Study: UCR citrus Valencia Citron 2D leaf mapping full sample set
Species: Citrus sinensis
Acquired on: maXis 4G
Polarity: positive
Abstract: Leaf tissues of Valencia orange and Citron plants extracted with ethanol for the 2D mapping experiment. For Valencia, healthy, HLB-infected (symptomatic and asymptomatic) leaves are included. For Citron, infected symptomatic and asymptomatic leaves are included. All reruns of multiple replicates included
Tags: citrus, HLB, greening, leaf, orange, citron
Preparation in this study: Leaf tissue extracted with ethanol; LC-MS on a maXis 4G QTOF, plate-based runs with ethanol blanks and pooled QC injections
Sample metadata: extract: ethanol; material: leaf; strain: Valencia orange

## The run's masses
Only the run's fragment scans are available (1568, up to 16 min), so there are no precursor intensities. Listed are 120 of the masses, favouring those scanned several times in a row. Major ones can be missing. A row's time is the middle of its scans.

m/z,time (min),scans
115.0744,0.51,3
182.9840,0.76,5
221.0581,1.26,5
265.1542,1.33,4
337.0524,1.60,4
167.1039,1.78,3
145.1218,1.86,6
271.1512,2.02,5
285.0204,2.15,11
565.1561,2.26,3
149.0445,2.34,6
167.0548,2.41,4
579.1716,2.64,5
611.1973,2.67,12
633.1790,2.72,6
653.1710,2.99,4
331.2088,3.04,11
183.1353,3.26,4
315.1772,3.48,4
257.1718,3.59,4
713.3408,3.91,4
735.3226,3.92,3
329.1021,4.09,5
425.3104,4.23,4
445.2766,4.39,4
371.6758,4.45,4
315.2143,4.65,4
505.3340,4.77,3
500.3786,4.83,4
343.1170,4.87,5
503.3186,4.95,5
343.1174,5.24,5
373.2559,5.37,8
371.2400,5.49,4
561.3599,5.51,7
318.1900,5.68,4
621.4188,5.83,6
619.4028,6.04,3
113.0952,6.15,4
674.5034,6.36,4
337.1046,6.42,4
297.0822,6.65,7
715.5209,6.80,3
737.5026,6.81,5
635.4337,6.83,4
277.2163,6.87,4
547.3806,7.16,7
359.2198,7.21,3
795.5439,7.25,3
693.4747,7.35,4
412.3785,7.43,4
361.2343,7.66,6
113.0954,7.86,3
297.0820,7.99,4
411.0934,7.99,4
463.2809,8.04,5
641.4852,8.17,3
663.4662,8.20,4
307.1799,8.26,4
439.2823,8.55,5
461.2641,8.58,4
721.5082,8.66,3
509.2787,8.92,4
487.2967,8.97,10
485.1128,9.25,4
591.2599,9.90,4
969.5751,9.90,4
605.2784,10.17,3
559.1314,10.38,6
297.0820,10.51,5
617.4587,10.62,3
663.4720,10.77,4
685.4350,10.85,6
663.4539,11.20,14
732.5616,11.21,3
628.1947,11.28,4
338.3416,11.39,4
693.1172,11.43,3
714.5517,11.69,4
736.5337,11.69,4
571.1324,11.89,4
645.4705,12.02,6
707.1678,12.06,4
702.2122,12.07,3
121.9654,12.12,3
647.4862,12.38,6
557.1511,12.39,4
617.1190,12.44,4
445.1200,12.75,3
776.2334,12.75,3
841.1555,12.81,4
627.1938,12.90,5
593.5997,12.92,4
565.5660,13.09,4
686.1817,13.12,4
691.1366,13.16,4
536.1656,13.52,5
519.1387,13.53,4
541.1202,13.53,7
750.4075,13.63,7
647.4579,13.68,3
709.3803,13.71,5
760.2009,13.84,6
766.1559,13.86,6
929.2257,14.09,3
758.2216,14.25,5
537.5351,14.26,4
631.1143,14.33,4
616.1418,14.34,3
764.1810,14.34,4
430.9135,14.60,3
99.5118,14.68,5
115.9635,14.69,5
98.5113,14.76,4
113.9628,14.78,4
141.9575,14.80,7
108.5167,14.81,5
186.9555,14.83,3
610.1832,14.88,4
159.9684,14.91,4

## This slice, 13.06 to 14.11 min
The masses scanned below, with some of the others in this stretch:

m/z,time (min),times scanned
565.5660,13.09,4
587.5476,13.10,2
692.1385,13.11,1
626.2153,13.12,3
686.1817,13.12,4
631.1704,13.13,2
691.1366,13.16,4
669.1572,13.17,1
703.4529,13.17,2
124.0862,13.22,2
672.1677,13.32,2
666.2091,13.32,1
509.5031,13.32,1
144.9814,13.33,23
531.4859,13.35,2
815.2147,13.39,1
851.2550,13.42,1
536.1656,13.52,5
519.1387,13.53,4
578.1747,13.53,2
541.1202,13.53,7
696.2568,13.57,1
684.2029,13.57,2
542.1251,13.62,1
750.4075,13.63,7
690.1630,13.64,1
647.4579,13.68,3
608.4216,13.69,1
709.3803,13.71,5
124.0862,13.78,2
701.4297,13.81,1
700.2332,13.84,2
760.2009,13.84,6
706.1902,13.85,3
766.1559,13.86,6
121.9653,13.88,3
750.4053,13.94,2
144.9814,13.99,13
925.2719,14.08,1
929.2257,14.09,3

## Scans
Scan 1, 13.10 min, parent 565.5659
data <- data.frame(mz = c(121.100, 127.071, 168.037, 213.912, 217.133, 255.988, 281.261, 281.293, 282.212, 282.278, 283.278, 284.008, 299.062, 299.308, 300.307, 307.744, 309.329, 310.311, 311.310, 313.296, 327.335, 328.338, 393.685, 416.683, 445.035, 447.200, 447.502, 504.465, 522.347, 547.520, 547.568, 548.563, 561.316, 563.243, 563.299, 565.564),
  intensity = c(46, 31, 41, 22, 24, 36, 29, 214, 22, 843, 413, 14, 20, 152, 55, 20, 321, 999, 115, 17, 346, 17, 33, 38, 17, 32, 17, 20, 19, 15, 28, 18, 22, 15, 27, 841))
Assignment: Likely N-[2-(hexadecanoylamino)ethyl]octadecanamide, CCCCCCCCCCCCCCCCCC(=O)NCCNC(=O)CCCCCCCCCCCCCCC or a close isomer (C36H72N2O2, [M+H]+). Likely class: Fatty Acyls. This scan alone may not settle the call.
Assigned peaks:
- 565.564 C36H73N2O2+ precursor
- 327.335 C20H43N2O+
- 310.311 C20H40NO+
- 282.278 C18H36NO+
- 281.293 C18H37N2+
- 121.100 C9H13+

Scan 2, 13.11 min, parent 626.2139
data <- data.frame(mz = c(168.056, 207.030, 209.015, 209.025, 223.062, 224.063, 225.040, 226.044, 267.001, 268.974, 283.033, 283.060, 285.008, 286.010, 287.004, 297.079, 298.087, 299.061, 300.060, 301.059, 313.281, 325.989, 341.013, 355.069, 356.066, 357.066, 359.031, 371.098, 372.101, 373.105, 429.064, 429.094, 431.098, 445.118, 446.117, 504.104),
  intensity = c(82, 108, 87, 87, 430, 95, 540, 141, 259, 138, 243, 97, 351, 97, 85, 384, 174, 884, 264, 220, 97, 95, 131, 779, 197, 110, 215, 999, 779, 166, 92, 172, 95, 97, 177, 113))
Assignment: Reads as siloxane background ion.

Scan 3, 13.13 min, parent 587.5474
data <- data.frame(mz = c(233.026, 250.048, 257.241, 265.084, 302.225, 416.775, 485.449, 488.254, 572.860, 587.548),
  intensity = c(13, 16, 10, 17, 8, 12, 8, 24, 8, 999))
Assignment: Comes out with scan 1, and together they fit one molecule, C36H72N2O2, as [M+H]+ there and [M+Na]+ here. That would make the ion C36H72N2NaO2+.

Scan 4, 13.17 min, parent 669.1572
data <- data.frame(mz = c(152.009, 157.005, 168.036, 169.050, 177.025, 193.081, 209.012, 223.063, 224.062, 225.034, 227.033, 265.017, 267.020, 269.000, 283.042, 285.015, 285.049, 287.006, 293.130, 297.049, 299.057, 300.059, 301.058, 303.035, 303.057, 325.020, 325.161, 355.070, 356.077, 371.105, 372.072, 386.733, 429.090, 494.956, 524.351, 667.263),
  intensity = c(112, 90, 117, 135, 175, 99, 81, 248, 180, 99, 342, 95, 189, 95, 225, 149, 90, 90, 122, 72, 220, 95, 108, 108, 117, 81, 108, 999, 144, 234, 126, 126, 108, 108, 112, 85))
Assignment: Reads as siloxane background ion. This scan alone may not settle the call.

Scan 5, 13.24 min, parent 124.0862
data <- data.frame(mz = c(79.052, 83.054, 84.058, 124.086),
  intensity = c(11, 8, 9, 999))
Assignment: Composition C6H10N3+; not identified further. This scan alone may not settle the call.

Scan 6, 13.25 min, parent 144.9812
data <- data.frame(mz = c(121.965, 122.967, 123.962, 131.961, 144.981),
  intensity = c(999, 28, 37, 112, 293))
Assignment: Reads as inorganic or metal-containing ion.

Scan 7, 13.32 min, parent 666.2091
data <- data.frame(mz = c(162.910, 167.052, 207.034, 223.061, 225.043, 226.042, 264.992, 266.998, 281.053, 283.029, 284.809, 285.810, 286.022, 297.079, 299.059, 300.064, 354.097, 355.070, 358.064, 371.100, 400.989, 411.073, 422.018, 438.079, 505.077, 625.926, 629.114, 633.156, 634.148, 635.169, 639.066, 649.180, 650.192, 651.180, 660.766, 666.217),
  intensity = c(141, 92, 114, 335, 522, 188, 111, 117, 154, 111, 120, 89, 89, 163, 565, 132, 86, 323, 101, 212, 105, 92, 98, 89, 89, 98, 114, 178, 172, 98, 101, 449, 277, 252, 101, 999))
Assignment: Neutral losses: NH3 to 649.180, CH5N to 635.169.

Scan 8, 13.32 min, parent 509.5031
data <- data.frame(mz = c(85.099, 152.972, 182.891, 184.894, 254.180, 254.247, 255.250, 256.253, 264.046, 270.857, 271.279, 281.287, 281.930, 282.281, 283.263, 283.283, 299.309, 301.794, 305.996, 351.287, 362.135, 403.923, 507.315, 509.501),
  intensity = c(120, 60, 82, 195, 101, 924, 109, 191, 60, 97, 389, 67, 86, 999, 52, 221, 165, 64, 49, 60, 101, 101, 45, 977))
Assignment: Composition C32H65N2O2+; not identified further. This scan alone may not settle the call.

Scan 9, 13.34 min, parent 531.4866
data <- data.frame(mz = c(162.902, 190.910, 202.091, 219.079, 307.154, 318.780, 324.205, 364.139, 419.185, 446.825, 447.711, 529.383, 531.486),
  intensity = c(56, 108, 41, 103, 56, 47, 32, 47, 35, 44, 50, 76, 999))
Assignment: Composition C32H64N2NaO2+; not identified further. Another ion of the same compound would help confirm this.

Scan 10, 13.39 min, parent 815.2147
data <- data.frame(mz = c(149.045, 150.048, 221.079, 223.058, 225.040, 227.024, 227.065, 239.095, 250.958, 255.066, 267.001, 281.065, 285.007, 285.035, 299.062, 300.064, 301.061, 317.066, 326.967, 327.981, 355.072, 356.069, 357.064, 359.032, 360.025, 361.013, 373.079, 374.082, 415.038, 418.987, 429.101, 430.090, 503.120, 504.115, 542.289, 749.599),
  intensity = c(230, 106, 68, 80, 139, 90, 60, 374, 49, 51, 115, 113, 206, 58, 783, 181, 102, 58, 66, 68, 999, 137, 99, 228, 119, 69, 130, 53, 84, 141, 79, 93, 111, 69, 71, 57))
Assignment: Reads as siloxane background ion.

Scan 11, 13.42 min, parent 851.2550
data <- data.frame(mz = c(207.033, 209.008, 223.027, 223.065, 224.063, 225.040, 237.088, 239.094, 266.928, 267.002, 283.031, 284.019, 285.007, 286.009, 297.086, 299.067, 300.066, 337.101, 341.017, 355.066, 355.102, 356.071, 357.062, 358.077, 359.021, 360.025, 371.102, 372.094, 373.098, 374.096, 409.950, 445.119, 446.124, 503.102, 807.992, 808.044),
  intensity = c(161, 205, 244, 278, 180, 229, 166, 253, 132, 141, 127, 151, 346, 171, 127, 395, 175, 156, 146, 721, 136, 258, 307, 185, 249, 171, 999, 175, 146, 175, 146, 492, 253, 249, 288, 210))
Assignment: Reads as siloxane background ion.

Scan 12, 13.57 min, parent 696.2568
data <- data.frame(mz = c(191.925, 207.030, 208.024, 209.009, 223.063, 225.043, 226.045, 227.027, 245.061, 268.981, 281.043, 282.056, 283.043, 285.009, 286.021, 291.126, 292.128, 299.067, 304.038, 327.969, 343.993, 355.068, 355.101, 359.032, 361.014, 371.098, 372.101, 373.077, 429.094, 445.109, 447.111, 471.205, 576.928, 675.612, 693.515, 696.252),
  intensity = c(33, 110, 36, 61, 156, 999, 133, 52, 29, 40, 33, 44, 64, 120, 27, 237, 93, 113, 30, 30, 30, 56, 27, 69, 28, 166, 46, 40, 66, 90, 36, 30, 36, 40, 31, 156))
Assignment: Reads as siloxane background ion.

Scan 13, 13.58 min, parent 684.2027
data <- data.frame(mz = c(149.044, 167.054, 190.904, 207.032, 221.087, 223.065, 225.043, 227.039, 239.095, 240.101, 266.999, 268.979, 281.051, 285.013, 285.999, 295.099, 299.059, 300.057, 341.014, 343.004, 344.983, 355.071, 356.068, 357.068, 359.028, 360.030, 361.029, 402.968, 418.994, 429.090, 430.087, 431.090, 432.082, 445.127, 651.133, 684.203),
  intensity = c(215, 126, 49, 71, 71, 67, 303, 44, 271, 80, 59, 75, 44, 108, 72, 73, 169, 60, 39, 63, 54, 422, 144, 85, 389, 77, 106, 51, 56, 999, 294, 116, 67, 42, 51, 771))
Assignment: Reads as siloxane background ion. This scan alone may not settle the call.

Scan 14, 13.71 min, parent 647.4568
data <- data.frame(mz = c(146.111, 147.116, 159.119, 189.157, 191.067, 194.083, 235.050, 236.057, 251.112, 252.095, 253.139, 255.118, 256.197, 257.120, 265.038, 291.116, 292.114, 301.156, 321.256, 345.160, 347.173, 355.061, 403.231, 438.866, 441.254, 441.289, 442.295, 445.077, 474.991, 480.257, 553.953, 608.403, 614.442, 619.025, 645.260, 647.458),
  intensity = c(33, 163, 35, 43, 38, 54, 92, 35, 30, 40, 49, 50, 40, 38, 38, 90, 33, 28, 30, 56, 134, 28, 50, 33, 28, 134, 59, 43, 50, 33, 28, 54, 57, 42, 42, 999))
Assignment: Ion formula probably C42H64O3P+. This scan alone may not settle the call.

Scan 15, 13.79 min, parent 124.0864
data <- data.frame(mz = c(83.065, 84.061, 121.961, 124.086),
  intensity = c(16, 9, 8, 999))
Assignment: Composition C6H10N3+; not identified further. This scan alone may not settle the call.

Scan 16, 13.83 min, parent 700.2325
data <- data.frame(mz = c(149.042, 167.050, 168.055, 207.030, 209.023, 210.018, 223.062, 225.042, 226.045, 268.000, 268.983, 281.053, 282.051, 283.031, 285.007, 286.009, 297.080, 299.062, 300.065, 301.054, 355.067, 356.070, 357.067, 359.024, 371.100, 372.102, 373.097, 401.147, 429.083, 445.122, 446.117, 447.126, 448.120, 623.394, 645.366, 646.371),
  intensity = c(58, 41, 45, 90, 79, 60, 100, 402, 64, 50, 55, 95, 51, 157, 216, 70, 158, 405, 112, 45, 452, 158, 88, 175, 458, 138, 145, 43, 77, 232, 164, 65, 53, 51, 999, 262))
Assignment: Reads as siloxane background ion. This scan alone may not settle the call.

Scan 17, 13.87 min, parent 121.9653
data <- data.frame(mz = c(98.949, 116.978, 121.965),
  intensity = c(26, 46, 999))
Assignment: Reads as inorganic or metal-containing ion. This scan alone may not settle the call.

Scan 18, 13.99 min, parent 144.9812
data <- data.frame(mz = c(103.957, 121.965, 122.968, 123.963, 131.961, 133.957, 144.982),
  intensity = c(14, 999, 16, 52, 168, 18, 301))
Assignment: Reads as inorganic or metal-containing ion.

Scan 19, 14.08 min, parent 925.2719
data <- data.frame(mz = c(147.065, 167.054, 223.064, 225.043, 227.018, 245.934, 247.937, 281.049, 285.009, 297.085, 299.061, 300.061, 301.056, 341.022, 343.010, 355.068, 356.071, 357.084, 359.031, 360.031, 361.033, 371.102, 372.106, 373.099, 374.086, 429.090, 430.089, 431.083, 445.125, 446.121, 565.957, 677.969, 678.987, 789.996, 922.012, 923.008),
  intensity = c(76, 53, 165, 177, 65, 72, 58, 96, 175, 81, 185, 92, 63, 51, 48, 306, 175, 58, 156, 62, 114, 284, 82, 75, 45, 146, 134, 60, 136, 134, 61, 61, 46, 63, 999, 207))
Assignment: Reads as siloxane background ion. This scan alone may not settle the call.

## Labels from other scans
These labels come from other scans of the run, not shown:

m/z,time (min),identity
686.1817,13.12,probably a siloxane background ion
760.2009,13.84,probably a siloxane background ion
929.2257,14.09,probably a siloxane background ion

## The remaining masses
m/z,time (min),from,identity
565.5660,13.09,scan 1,"likely N-[2-(hexadecanoylamino)ethyl]octadecanamide or an isomer, C36H72N2O2 [M+H]+, usually a lab contaminant"
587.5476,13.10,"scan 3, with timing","probably [M+Na]+ of the molecule that gives 565.5660 (likely N-[2-(hexadecanoylamino)ethyl]octadecanamide or an isomer), usually a lab contaminant"
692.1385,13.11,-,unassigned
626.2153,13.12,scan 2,probably a siloxane background ion
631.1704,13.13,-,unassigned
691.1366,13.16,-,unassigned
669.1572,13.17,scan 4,probably a siloxane background ion
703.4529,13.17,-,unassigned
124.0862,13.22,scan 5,probably C6H10N3+
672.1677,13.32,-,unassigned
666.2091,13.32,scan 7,unassigned
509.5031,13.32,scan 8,probably C32H65N2O2+
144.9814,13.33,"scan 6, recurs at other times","probably an inorganic or metal-containing ion (perhaps background, or a peak's tail)"
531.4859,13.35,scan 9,probably C32H64N2NaO2+
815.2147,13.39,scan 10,probably a siloxane background ion
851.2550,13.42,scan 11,probably a siloxane background ion
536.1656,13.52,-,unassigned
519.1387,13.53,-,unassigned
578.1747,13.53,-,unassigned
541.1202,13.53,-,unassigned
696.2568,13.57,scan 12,probably a siloxane background ion
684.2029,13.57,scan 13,probably a siloxane background ion
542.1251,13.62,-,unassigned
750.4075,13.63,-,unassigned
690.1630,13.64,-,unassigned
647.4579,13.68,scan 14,tentatively C42H64O3P+
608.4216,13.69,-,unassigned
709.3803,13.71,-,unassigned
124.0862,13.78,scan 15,probably C6H10N3+
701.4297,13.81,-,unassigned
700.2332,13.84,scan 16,probably a siloxane background ion
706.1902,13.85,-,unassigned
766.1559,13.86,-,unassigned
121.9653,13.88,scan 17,probably an inorganic or metal-containing ion
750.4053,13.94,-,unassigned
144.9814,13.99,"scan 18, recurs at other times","probably an inorganic or metal-containing ion (perhaps background, or a peak's tail)"
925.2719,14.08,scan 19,probably a siloxane background ion

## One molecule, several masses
- At 13.09 min, 2 masses probably come from one molecule, likely N-[2-(hexadecanoylamino)ethyl]octadecanamide or an isomer (C36H72N2O2), usually a lab contaminant: 565.5660 [M+H]+ and 587.5476 [M+Na]+.